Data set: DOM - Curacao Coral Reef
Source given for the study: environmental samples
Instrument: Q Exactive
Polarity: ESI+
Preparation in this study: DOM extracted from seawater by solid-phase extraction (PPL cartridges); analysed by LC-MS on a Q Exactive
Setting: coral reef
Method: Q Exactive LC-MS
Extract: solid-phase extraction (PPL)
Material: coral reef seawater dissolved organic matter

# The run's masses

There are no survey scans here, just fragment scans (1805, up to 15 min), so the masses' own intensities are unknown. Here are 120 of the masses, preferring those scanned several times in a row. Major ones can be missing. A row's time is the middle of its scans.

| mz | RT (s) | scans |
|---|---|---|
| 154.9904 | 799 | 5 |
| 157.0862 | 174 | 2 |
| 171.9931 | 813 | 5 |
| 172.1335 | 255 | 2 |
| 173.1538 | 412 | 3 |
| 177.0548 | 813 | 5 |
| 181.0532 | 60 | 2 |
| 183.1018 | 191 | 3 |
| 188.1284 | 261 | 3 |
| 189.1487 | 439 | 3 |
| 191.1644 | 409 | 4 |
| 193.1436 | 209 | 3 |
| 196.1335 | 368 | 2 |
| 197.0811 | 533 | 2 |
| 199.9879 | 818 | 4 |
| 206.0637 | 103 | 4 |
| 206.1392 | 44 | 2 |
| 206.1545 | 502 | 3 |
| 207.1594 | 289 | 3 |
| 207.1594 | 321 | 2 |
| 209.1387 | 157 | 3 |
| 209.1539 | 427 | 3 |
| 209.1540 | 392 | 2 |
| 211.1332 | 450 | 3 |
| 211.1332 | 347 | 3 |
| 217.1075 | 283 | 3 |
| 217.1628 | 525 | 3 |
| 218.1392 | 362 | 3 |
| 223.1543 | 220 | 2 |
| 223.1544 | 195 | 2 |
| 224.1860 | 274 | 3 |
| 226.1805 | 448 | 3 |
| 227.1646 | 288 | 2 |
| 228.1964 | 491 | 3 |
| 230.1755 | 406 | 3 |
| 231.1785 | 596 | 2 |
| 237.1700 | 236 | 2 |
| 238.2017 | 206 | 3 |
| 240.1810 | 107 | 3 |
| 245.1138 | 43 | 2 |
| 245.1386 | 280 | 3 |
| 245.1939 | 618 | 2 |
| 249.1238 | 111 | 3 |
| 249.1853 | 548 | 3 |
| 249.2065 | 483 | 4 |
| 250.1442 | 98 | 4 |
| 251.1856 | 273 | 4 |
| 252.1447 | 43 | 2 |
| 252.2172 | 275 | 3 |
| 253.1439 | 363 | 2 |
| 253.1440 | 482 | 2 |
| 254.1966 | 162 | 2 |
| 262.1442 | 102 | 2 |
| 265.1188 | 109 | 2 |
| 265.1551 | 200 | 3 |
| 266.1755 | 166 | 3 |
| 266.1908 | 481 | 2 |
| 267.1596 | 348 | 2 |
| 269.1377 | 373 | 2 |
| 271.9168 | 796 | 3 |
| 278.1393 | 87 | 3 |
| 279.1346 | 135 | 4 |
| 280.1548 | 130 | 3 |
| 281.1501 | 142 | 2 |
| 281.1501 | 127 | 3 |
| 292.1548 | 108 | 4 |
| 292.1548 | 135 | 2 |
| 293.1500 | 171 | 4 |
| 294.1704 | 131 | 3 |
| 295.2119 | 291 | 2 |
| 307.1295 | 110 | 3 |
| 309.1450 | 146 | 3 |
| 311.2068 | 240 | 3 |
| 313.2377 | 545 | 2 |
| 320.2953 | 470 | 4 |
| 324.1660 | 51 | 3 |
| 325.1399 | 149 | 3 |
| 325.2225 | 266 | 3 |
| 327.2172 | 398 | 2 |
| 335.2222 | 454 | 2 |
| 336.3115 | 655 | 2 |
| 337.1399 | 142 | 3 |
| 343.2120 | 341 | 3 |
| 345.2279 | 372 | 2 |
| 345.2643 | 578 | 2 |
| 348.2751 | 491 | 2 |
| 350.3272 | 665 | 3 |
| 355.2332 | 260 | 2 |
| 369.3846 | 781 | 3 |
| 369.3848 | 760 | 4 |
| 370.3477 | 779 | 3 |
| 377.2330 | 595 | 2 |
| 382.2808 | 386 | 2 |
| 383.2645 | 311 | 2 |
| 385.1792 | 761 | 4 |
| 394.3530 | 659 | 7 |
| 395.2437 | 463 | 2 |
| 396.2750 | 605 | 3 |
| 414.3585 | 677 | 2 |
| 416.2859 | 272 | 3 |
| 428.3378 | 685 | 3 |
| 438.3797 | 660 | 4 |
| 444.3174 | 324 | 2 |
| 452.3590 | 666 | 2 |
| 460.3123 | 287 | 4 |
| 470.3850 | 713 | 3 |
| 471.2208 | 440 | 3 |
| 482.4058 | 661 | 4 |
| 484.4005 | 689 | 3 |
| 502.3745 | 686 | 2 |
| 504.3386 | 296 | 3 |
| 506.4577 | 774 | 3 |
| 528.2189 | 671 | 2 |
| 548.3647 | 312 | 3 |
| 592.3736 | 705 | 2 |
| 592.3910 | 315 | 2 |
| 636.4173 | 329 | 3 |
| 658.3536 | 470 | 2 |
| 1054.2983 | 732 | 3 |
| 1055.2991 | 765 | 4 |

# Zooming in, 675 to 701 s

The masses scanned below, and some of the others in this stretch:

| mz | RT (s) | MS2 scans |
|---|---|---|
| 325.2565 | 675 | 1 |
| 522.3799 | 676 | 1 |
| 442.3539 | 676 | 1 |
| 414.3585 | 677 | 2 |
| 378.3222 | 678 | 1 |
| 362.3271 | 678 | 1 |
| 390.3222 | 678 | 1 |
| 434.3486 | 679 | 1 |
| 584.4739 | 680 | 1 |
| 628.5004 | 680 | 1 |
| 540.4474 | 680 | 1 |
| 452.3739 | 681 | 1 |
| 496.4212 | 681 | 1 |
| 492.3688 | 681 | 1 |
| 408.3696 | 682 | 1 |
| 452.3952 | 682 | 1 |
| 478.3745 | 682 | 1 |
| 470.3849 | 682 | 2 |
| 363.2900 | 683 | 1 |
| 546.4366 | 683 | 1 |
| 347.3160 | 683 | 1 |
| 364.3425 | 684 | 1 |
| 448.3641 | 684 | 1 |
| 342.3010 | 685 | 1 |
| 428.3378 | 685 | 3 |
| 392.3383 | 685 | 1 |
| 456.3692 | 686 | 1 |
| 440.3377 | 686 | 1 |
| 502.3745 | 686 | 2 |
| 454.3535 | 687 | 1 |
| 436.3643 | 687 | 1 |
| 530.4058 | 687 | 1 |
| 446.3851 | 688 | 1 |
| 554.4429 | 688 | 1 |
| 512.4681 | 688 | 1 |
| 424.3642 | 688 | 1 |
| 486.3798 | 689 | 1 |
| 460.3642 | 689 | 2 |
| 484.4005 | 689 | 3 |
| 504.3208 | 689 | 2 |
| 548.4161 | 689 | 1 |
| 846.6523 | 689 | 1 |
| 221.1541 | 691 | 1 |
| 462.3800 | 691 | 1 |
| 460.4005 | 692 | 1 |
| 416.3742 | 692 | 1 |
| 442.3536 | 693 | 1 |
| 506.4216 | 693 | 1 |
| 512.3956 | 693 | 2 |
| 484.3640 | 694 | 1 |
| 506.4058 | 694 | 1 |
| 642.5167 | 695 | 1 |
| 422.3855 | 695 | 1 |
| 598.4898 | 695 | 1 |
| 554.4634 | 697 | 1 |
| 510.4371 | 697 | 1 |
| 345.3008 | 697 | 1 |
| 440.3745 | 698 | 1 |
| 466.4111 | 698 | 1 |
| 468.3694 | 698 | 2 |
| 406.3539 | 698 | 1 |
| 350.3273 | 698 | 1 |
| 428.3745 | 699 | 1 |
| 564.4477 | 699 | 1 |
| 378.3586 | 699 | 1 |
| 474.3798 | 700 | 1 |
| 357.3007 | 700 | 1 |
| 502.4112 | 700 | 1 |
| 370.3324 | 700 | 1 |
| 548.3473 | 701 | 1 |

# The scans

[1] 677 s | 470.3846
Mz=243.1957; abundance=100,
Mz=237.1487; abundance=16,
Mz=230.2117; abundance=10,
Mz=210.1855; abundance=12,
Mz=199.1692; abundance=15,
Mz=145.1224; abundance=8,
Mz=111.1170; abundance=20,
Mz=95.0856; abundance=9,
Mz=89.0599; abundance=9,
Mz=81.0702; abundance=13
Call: Ion formula probably C27H52NO5+.
Assigned peaks: 243.1957 C14H27O3+; 237.1487 C14H21O3+; 230.2117 C13H28NO2+; 210.1855 C13H24NO+; 199.1692 C12H23O2+; 145.1224 C8H17O2+; 111.1170 C8H15+; 95.0856 C7H11+; 81.0702 C6H9+

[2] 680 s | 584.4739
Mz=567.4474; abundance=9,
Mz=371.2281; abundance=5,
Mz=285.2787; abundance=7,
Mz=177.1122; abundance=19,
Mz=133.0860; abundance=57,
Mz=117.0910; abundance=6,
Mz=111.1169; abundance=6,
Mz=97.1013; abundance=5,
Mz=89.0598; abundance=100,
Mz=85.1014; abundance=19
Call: [M+NH4]+ of C30H62O9; a weak lead is CCCCCCCCCCCCCCOCCOCCOCCOCCOCCOCCOCCOCCO or something close to it.
Assigned peaks: 567.4474 C30H63O9+ (loss of NH3); 371.2281 C16H35O9+; 285.2787 C18H37O2+; 177.1122 C8H17O4+; 133.0860 C6H13O3+; 117.0910 C6H13O2+; 111.1169 C8H15+; 97.1013 C7H13+; 89.0598 C4H9O2+; 85.1014 C6H13+

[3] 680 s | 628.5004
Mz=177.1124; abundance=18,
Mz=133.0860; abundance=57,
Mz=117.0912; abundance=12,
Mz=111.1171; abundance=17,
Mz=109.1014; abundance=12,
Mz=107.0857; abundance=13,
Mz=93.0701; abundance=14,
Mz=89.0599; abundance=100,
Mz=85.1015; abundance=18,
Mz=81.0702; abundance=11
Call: Likely formula C32H66O10 ([M+NH4]+, ion C32H70NO10+). A better scan would help confirm this.
Assigned peaks: 177.1124 C8H17O4+; 133.0860 C6H13O3+; 117.0912 C6H13O2+; 111.1171 C8H15+; 109.1014 C8H13+; 107.0857 C8H11+; 93.0701 C7H9+; 89.0599 C4H9O2+; 85.1015 C6H13+; 81.0702 C6H9+
Candidates for C32H66O10 [M+NH4]+, with the chance of each: 45% CCCCCCCCCCCCCCOCCOCCOCCOCCOCCOCCOCCOCCOCCO; 55% other

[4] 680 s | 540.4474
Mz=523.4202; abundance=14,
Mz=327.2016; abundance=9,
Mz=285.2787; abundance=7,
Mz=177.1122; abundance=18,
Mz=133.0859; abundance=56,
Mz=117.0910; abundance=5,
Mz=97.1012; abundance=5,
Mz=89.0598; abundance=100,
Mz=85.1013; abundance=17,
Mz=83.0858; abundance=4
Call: [M+NH4]+ of C28H58O8; a weak lead is CCCCCCCCCCCCCCOCCOCCOCCOCCOCCOCCOCCO or something close to it.
Assigned peaks: 523.4202 C28H59O8+ (loss of NH3); 327.2016 C14H31O8+; 285.2787 C18H37O2+; 117.0910 C6H13O2+; 97.1012 C7H13+; 85.1013 C6H13+; 83.0858 C6H11+

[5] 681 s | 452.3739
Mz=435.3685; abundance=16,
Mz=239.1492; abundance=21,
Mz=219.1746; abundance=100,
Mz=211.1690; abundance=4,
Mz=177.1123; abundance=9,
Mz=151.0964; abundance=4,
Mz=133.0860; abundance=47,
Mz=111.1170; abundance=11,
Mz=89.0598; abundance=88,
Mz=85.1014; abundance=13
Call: Ion formula probably C27H50NO4+. This ion alone may not settle the call.
Assigned peaks: 219.1746 C15H23O+; 151.0964 C6H15O4+; 111.1170 C8H15+; 85.1014 C6H13+

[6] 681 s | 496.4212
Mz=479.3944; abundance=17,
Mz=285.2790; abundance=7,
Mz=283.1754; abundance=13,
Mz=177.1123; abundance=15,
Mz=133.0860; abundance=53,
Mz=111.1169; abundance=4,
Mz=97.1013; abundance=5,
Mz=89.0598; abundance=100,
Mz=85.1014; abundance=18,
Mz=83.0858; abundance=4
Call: [M+NH4]+ of C26H54O7; a weak lead is 3,6,9,12,15,18-Hexaoxadotriacontan-1-ol, CCCCCCCCCCCCCCOCCOCCOCCOCCOCCOCCO or something close to it.
Assigned peaks: 479.3944 C26H55O7+ (loss of NH3); 283.1754 C12H27O7+; 111.1169 C8H15+; 97.1013 C7H13+; 85.1014 C6H13+

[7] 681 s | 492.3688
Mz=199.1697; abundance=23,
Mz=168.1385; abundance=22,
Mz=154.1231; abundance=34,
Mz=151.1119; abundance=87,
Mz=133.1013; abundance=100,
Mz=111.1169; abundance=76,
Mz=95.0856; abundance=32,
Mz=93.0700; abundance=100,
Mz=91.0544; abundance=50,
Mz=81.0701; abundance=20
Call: Composition C29H50NO5+; not identified further.
Assigned peaks: 199.1697 C12H23O2+; 168.1385 C10H18NO+; 154.1231 C9H16NO+; 151.1119 C10H15O+; 133.1013 C10H13+; 111.1169 C8H15+; 95.0856 C7H11+; 93.0700 C7H9+; 91.0544 C7H7+; 81.0701 C6H9+

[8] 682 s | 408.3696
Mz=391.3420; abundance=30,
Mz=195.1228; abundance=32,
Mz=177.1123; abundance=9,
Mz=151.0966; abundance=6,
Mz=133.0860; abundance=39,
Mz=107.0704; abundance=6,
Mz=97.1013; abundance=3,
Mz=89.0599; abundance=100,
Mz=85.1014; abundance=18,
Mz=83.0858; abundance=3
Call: [M+NH4]+ of C22H46O5; a weak lead is 2-[2-[2-(2-tetradecoxyethoxy)ethoxy]ethoxy]ethanol, CCCCCCCCCCCCCCOCCOCCOCCOCCO or something close to it.
Assigned peaks: 391.3420 C22H47O5+ (loss of NH3); 195.1228 C8H19O5+; 151.0966 C6H15O4+; 107.0704 C4H11O3+; 85.1014 C6H13+

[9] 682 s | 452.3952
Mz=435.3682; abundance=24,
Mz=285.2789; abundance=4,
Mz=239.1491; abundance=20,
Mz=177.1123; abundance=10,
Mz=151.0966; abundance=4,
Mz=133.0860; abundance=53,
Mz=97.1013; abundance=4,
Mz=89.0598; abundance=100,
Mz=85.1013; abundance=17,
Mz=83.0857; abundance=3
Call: Likely CCCCCCCCCCCCCCOCCOCCOCCOCCOCCO or a close isomer (C24H50O6, [M+NH4]+). Class: Organooxygen compounds.
Assigned peaks: 435.3682 C24H51O6+ (loss of NH3); 239.1491 C10H23O6+; 151.0966 C6H15O4+; 97.1013 C7H13+; 85.1013 C6H13+

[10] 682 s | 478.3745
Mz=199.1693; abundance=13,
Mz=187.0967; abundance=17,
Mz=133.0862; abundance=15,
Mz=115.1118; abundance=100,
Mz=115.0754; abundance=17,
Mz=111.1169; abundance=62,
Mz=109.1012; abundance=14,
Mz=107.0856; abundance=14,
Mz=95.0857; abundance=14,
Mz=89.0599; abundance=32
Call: Ion formula probably C25H52NO7+.
Assigned peaks: 199.1693 C12H23O2+; 187.0967 C9H15O4+; 115.1118 C7H15O+; 115.0754 C6H11O2+; 111.1169 C8H15+; 109.1012 C8H13+; 107.0856 C8H11+; 95.0857 C7H11+

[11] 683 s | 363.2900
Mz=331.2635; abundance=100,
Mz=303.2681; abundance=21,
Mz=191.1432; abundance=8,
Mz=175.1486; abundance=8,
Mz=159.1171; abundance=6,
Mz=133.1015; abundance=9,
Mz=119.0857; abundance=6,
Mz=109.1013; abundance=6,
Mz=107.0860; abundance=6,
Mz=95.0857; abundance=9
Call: Composition C23H39O3+; not identified further.
Assigned peaks: 331.2635 C22H35O2+ (loss of CH4O); 303.2681 C21H35O+ (loss of C2H4O2); 191.1432 C13H19O+ (loss of C10H20O2); 175.1486 C13H19+ (loss of C10H20O3); 159.1171 C12H15+; 133.1015 C10H13+; 119.0857 C9H11+; 109.1013 C8H13+; 107.0860 C8H11+; 95.0857 C7H11+

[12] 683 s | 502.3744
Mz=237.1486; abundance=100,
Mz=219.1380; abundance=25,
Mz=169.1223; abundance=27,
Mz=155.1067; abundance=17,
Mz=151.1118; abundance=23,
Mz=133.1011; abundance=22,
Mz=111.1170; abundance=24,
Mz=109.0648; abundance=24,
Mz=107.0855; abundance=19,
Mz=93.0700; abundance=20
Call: Likely formula C27H48O7 ([M+NH4]+, ion C27H52NO7+).
Assigned peaks: 237.1486 C14H21O3+; 219.1380 C14H19O2+; 169.1223 C10H17O2+; 155.1067 C9H15O2+; 151.1118 C10H15O+; 133.1011 C10H13+; 111.1170 C8H15+; 109.0648 C7H9O+; 107.0855 C8H11+; 93.0700 C7H9+

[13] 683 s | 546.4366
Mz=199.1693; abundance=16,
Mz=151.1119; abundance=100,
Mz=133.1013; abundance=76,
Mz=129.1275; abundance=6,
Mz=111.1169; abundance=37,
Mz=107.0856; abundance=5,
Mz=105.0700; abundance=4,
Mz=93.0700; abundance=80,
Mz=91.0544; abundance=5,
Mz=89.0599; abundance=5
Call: Ion formula probably C30H60NO7+.
Assigned peaks: 199.1693 C12H23O2+; 151.1119 C10H15O+; 133.1013 C10H13+; 129.1275 C8H17O+; 111.1169 C8H15+; 107.0856 C8H11+; 105.0700 C8H9+; 93.0700 C7H9+; 91.0544 C7H7+

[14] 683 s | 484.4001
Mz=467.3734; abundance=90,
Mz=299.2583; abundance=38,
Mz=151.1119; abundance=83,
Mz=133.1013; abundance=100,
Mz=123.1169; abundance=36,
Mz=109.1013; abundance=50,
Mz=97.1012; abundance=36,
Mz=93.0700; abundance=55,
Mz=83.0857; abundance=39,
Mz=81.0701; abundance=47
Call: Likely formula C28H50O5 ([M+NH4]+, ion C28H54NO5+). Class: Fatty Acyls.
Assigned peaks: 467.3734 C28H51O5+ (loss of NH3); 299.2583 C18H35O3+ (loss of C10H19NO2); 151.1119 C10H15O+; 133.1013 C10H13+; 123.1169 C9H15+; 109.1013 C8H13+; 97.1012 C7H13+; 93.0700 C7H9+; 83.0857 C6H11+; 81.0701 C6H9+

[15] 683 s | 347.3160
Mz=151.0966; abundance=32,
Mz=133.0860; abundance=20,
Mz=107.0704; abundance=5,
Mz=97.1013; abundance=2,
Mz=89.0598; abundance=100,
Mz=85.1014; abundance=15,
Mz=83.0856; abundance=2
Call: Composition C20H43O4+; not identified further. Class: Organooxygen compounds.
Assigned peaks: 151.0966 C6H15O4+ (loss of C14H28); 107.0704 C4H11O3+; 85.1014 C6H13+

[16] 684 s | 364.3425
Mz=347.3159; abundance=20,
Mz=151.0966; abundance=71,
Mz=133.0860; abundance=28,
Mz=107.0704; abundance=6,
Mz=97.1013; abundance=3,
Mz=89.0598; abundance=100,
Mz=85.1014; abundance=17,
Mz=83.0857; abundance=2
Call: [M+NH4]+ of C20H42O4; a weak lead is 2-[2-(2-tetradecoxyethoxy)ethoxy]ethanol, CCCCCCCCCCCCCCOCCOCCOCCO or something close to it.
Assigned peaks: 347.3159 C20H43O4+ (loss of NH3); 151.0966 C6H15O4+; 107.0704 C4H11O3+; 85.1014 C6H13+

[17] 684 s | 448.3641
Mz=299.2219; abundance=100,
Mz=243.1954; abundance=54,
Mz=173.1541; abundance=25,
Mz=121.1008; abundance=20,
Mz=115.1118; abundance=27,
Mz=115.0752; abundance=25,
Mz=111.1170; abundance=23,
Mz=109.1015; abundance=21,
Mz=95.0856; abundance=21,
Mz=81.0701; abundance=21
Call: Likely formula C24H46O6 ([M+NH4]+, ion C24H50NO6+). A better scan would help confirm this.
Assigned peaks: 243.1954 C14H27O3+; 173.1541 C10H21O2+; 121.1008 C9H13+; 115.1118 C7H15O+; 115.0752 C6H11O2+; 111.1170 C8H15+; 109.1015 C8H13+; 95.0856 C7H11+; 81.0701 C6H9+

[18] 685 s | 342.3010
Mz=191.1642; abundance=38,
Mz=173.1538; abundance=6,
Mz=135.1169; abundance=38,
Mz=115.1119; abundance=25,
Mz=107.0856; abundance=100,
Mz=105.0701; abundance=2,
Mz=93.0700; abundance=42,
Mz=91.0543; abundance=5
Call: Ion formula probably C20H40NO3+.
Assigned peaks: 191.1642 C10H23O3+ (loss of C10H17N); 173.1538 C10H21O2+ (loss of C10H19NO); 135.1169 C10H15+; 115.1119 C7H15O+; 107.0856 C8H11+; 93.0700 C7H9+; 91.0543 C7H7+

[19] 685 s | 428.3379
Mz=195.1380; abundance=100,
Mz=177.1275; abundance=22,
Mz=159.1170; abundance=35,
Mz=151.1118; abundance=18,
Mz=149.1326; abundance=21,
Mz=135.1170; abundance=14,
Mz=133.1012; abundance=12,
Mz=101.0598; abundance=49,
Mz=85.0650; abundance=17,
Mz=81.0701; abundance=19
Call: Ion formula probably C24H46NO5+. This ion alone may not settle the call.
Assigned peaks: 195.1380 C12H19O2+; 177.1275 C12H17O+; 159.1170 C12H15+; 151.1118 C10H15O+; 149.1326 C11H17+; 135.1170 C10H15+; 133.1012 C10H13+; 101.0598 C5H9O2+; 85.0650 C5H9O+; 81.0701 C6H9+

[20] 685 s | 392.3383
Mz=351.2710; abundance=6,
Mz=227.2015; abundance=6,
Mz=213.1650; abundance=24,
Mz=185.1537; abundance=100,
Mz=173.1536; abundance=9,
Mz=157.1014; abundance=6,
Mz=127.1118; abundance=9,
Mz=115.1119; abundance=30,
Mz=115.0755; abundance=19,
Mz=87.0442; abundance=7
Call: Fragments with one fitting formula: 173.1536 C10H21O2+, 157.1014 C12H13+, 127.1118 C8H15O+, 115.1119 C7H15O+, 115.0755 C6H11O2+, 87.0442 C4H7O2+. Candidate ion formulas, none certain: C21H46NO5+, score 0.46.

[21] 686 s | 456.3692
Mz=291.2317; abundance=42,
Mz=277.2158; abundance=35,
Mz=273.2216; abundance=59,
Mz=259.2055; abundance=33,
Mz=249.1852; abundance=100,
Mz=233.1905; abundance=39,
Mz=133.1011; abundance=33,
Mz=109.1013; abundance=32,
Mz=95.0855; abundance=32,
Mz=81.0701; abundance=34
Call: Ion formula probably C26H50NO5+. This ion alone may not settle the call.
Assigned peaks: 249.1852 C16H25O2+; 233.1905 C16H25O+; 133.1011 C10H13+; 109.1013 C8H13+; 95.0855 C7H11+; 81.0701 C6H9+

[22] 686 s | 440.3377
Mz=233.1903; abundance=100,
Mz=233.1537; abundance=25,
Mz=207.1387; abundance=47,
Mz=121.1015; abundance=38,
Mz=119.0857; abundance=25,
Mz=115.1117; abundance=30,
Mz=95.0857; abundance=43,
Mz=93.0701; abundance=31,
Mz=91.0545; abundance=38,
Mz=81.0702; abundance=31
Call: Ion formula probably C25H46NO5+.
Assigned peaks: 233.1903 C16H25O+; 233.1537 C15H21O2+; 207.1387 C13H19O2+; 121.1015 C9H13+; 119.0857 C9H11+; 115.1117 C7H15O+; 95.0857 C7H11+; 93.0701 C7H9+; 91.0545 C7H7+; 81.0702 C6H9+

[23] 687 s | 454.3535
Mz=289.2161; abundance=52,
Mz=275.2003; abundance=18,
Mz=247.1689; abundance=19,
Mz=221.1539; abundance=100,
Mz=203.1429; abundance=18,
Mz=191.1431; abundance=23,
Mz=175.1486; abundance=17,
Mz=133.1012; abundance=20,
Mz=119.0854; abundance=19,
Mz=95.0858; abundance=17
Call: Ion formula probably C26H48NO5+.
Assigned peaks: 247.1689 C16H23O2+; 221.1539 C14H21O2+; 203.1429 C14H19O+; 191.1431 C13H19O+; 175.1486 C13H19+; 133.1012 C10H13+; 119.0854 C9H11+; 95.0858 C7H11+

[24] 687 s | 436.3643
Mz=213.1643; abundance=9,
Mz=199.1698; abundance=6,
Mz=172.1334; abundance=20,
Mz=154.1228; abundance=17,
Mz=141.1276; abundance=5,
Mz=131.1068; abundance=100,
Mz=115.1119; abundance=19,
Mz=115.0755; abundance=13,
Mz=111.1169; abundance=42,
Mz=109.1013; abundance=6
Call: Likely formula C23H46O6 ([M+NH4]+, ion C23H50NO6+). A better scan would help confirm this.
Assigned peaks: 213.1643 C16H21+; 199.1698 C12H23O2+; 172.1334 C9H18NO2+; 154.1228 C9H16NO+; 141.1276 C9H17O+; 131.1068 C7H15O2+; 115.1119 C7H15O+; 115.0755 C6H11O2+; 111.1169 C8H15+; 109.1013 C8H13+

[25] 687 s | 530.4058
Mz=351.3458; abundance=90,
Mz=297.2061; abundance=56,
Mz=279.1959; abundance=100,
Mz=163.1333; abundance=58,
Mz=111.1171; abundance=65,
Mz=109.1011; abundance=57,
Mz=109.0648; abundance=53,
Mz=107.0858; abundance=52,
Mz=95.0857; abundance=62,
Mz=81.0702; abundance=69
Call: Composition C29H56NO7+; not identified further. This ion alone may not settle the call.
Assigned peaks: 297.2061 C17H29O4+; 279.1959 C17H27O3+; 163.1333 C8H19O3+; 111.1171 C8H15+; 109.1011 C8H13+; 109.0648 C7H9O+; 107.0858 C8H11+; 95.0857 C7H11+; 81.0702 C6H9+

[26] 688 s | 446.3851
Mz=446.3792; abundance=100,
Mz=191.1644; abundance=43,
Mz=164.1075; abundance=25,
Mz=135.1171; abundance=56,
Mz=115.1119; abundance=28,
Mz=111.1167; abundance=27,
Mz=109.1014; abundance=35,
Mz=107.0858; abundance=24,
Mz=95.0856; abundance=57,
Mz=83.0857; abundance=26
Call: Candidate ion formulas, none certain: C25H52NO5+, score 0.85. Under C25H52NO5+: assigned product ions: 191.1644 C10H23O3+, 164.1075 C10H14NO+, 135.1171 C10H15+, 115.1119 C7H15O+, 111.1167 C8H15+, 109.1014 C8H13+, 107.0858 C8H11+, 95.0856 C7H11+, 83.0857 C6H11+.

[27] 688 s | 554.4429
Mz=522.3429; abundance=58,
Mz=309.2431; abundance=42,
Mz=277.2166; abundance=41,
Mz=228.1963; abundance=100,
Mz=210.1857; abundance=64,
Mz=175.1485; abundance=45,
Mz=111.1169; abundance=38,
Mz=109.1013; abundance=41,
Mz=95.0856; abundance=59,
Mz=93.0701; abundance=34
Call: Candidate ion formulas, none certain: C32H60NO6+, score 0.87. The first would be C32H56O6 as [M+NH4]+. Under C32H60NO6+: assigned ions: 309.2431 C19H33O3+, 277.2166 C18H29O2+, 228.1963 C13H26NO2+, 210.1857 C13H24NO+, 175.1485 C13H19+, 111.1169 C8H15+, 109.1013 C8H13+, 95.0856 C7H11+, 93.0701 C7H9+.

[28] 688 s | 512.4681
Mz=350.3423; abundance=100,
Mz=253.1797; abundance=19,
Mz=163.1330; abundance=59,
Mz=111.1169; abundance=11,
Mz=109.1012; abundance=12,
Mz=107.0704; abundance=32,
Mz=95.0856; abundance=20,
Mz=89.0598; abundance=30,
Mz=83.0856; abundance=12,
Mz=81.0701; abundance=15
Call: Ion formula probably C31H62NO4+.
Assigned peaks: 350.3423 C23H44NO+ (loss of C8H18O3); 253.1797 C15H25O3+; 163.1330 C8H19O3+; 111.1169 C8H15+; 109.1012 C8H13+; 107.0704 C4H11O3+; 95.0856 C7H11+; 83.0856 C6H11+; 81.0701 C6H9+

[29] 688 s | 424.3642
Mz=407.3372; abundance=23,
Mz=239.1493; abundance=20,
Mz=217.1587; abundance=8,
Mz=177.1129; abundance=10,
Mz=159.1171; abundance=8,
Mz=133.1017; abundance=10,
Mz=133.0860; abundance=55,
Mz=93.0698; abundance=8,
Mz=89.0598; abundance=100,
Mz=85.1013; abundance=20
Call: Likely Laureth-5, CCCCCCCCCCCCOCCOCCOCCOCCOCCO or a close isomer (C22H46O6, [M+NH4]+).
Assigned peaks: 407.3372 C22H47O6+ (loss of NH3); 239.1493 C10H23O6+ (loss of C12H27N); 217.1587 C15H21O+; 159.1171 C12H15+; 133.1017 C10H13+; 93.0698 C7H9+; 85.1013 C6H13+

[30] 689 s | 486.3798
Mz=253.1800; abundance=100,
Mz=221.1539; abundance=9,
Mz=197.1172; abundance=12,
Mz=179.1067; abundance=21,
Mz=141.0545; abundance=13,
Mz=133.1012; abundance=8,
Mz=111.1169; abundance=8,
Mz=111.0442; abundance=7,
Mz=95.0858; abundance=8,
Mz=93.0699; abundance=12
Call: Ion formula probably C27H52NO6+.
Assigned peaks: 253.1800 C15H25O3+; 221.1539 C14H21O2+; 197.1172 C11H17O3+; 179.1067 C11H15O2+; 141.0545 C7H9O3+; 133.1012 C10H13+; 111.1169 C8H15+; 111.0442 C6H7O2+; 95.0858 C7H11+; 93.0699 C7H9+

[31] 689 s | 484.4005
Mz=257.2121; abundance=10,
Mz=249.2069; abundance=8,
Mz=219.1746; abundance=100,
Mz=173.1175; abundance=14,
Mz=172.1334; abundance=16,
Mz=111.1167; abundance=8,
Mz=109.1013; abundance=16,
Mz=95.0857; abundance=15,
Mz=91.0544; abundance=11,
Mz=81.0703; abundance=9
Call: Ion formula probably C28H54NO5+.
Assigned peaks: 257.2121 C15H29O3+; 249.2069 C13H29O4+; 219.1746 C15H23O+; 173.1175 C9H17O3+; 172.1334 C9H18NO2+; 111.1167 C8H15+; 109.1013 C8H13+; 95.0857 C7H11+; 91.0544 C7H7+; 81.0703 C6H9+

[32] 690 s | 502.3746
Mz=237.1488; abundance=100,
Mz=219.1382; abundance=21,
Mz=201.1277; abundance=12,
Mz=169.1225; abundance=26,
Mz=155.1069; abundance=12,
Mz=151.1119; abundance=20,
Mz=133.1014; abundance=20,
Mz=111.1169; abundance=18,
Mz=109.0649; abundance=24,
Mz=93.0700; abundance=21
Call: Likely formula C27H48O7 ([M+NH4]+, ion C27H52NO7+).
Assigned peaks: 237.1488 C14H21O3+; 219.1382 C14H19O2+; 201.1277 C14H17O+; 169.1225 C10H17O2+; 155.1069 C9H15O2+; 151.1119 C10H15O+; 133.1014 C10H13+; 111.1169 C8H15+; 109.0649 C7H9O+; 93.0700 C7H9+

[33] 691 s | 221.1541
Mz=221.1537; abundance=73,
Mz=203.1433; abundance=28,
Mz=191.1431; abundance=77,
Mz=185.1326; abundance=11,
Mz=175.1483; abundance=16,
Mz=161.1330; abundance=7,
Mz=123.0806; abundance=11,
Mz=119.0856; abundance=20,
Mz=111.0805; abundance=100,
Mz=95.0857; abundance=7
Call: Composition C14H21O2+; not identified further.
Assigned peaks: 221.1537 C14H21O2+ precursor; 203.1433 C14H19O+ (loss of H2O); 191.1431 C13H19O+ (loss of CH2O); 185.1326 C14H17+ (loss of 2 H2O); 175.1483 C13H19+ (loss of CH2O2); 161.1330 C12H17+ (loss of C2H4O2); 123.0806 C8H11O+ (loss of C6H10O); 119.0856 C9H11+ (loss of C5H10O2); 111.0805 C7H11O+ (loss of C7H10O); 95.0857 C7H11+ (loss of C7H10O2)

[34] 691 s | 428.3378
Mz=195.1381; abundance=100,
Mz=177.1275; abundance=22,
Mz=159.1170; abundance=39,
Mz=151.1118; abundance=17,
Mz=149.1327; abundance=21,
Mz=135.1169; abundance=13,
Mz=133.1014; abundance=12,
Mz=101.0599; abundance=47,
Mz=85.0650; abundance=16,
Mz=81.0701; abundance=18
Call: Ion formula probably C24H46NO5+. This ion alone may not settle the call.
Assigned peaks: 195.1381 C12H19O2+; 177.1275 C12H17O+; 159.1170 C12H15+; 151.1118 C10H15O+; 149.1327 C11H17+; 135.1169 C10H15+; 133.1014 C10H13+; 101.0599 C5H9O2+; 85.0650 C5H9O+; 81.0701 C6H9+

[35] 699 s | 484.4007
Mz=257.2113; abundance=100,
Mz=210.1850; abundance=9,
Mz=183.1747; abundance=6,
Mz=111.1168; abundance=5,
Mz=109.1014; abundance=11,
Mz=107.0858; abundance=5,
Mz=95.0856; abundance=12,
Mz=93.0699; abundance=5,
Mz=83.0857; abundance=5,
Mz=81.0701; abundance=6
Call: Composition C28H54NO5+; not identified further. Class: Glycerolipids.
Assigned peaks: 257.2113 C15H29O3+; 210.1850 C13H24NO+; 183.1747 C12H23O+; 111.1168 C8H15+; 109.1014 C8H13+; 107.0858 C8H11+; 95.0856 C7H11+; 93.0699 C7H9+; 83.0857 C6H11+; 81.0701 C6H9+

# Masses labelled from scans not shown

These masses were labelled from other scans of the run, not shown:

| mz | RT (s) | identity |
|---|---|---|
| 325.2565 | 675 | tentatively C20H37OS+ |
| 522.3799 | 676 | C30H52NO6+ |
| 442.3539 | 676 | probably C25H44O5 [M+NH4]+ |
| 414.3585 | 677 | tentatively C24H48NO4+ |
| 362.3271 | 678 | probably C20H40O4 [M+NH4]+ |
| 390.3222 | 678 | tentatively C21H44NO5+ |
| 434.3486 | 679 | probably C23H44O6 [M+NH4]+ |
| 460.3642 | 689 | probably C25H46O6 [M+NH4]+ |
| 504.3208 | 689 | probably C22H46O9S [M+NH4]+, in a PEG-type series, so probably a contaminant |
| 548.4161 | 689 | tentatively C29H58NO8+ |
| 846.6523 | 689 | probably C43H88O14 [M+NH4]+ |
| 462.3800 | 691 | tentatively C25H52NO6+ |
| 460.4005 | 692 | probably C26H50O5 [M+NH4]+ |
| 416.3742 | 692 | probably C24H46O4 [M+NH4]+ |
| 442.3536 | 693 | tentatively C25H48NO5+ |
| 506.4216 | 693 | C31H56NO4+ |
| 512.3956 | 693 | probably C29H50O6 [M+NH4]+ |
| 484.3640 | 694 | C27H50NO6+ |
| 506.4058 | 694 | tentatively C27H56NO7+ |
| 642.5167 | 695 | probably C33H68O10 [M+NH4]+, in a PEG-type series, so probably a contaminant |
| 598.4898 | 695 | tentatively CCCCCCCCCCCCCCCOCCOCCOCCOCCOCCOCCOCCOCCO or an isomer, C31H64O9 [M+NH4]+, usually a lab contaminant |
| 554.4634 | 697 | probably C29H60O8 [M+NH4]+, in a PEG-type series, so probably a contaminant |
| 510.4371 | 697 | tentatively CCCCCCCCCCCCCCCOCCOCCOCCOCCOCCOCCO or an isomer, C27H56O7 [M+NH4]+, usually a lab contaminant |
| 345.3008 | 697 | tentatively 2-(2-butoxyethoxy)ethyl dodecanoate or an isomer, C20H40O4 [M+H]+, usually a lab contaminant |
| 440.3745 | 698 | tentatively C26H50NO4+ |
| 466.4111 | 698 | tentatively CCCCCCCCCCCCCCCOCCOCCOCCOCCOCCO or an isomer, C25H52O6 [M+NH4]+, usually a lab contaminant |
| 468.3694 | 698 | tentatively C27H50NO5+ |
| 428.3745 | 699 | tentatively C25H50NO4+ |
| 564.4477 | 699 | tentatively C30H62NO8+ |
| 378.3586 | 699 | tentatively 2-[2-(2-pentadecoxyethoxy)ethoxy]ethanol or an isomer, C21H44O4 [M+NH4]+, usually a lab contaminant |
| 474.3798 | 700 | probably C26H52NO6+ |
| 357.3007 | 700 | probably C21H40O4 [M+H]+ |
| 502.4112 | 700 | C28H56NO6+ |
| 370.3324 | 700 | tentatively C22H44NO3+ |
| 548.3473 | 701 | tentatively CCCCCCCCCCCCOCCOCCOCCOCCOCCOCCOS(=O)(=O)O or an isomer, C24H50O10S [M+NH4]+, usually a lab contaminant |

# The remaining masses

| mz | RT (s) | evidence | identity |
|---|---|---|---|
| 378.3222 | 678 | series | probably a PEG-type polymer or detergent, one of a series 44.026 Da apart in neutral mass |
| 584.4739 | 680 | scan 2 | tentatively CCCCCCCCCCCCCCOCCOCCOCCOCCOCCOCCOCCOCCO or an isomer, C30H62O9 [M+NH4]+, usually a lab contaminant |
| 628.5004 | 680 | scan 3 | probably C32H66O10 [M+NH4]+, in a PEG-type series, so probably a contaminant |
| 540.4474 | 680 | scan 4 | tentatively CCCCCCCCCCCCCCOCCOCCOCCOCCOCCOCCOCCO or an isomer, C28H58O8 [M+NH4]+, usually a lab contaminant |
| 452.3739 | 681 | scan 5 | tentatively C27H50NO4+ |
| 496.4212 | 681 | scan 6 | tentatively 3,6,9,12,15,18-Hexaoxadotriacontan-1-ol or an isomer, C26H54O7 [M+NH4]+, usually a lab contaminant |
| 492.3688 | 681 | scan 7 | C29H50NO5+ |
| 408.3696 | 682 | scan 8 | tentatively 2-[2-[2-(2-tetradecoxyethoxy)ethoxy]ethoxy]ethanol or an isomer, C22H46O5 [M+NH4]+, usually a lab contaminant |
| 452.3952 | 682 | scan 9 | likely CCCCCCCCCCCCCCOCCOCCOCCOCCOCCO or an isomer, C24H50O6 [M+NH4]+, usually a lab contaminant |
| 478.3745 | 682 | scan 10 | tentatively C25H52NO7+ |
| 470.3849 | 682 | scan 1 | tentatively C27H52NO5+ |
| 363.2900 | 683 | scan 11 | C23H39O3+ |
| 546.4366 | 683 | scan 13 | tentatively C30H60NO7+ |
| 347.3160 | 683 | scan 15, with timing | probably [M+H]+ of the molecule that gives 364.3425 (tentatively 2-[2-(2-tetradecoxyethoxy)ethoxy]ethanol or an isomer), usually a lab contaminant |
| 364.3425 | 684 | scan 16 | tentatively 2-[2-(2-tetradecoxyethoxy)ethoxy]ethanol or an isomer, C20H42O4 [M+NH4]+, usually a lab contaminant |
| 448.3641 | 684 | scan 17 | probably C24H46O6 [M+NH4]+ |
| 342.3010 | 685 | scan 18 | tentatively C20H40NO3+ |
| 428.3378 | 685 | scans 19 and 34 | tentatively C24H46NO5+ |
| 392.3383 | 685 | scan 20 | unassigned |
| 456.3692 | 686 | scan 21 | tentatively C26H50NO5+ |
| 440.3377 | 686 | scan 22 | tentatively C25H46NO5+ |
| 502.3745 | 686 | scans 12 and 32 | probably C27H48O7 [M+NH4]+ |
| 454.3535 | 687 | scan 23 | tentatively C26H48NO5+ |
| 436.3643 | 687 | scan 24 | probably C23H46O6 [M+NH4]+ |
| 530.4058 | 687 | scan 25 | probably C29H56NO7+ |
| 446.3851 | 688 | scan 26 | unassigned |
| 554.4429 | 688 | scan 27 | unassigned |
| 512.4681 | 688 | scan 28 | tentatively C31H62NO4+ |
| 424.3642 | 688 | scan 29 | likely Laureth-5 or an isomer, C22H46O6 [M+NH4]+, usually a lab contaminant |
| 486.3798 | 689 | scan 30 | tentatively C27H52NO6+ |
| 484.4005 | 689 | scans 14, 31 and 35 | probably C28H50O5 [M+NH4]+ |
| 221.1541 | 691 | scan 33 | C14H21O2+ |
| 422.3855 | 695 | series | probably a PEG-type polymer or detergent, one of a series 44.026 Da apart in neutral mass |
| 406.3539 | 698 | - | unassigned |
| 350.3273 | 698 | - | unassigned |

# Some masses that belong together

- At 684 s, 2 masses probably come from one molecule, tentatively 2-[2-(2-tetradecoxyethoxy)ethoxy]ethanol or an isomer (C20H42O4), usually a lab contaminant: 364.3425 [M+NH4]+ and 347.3160 [M+H]+.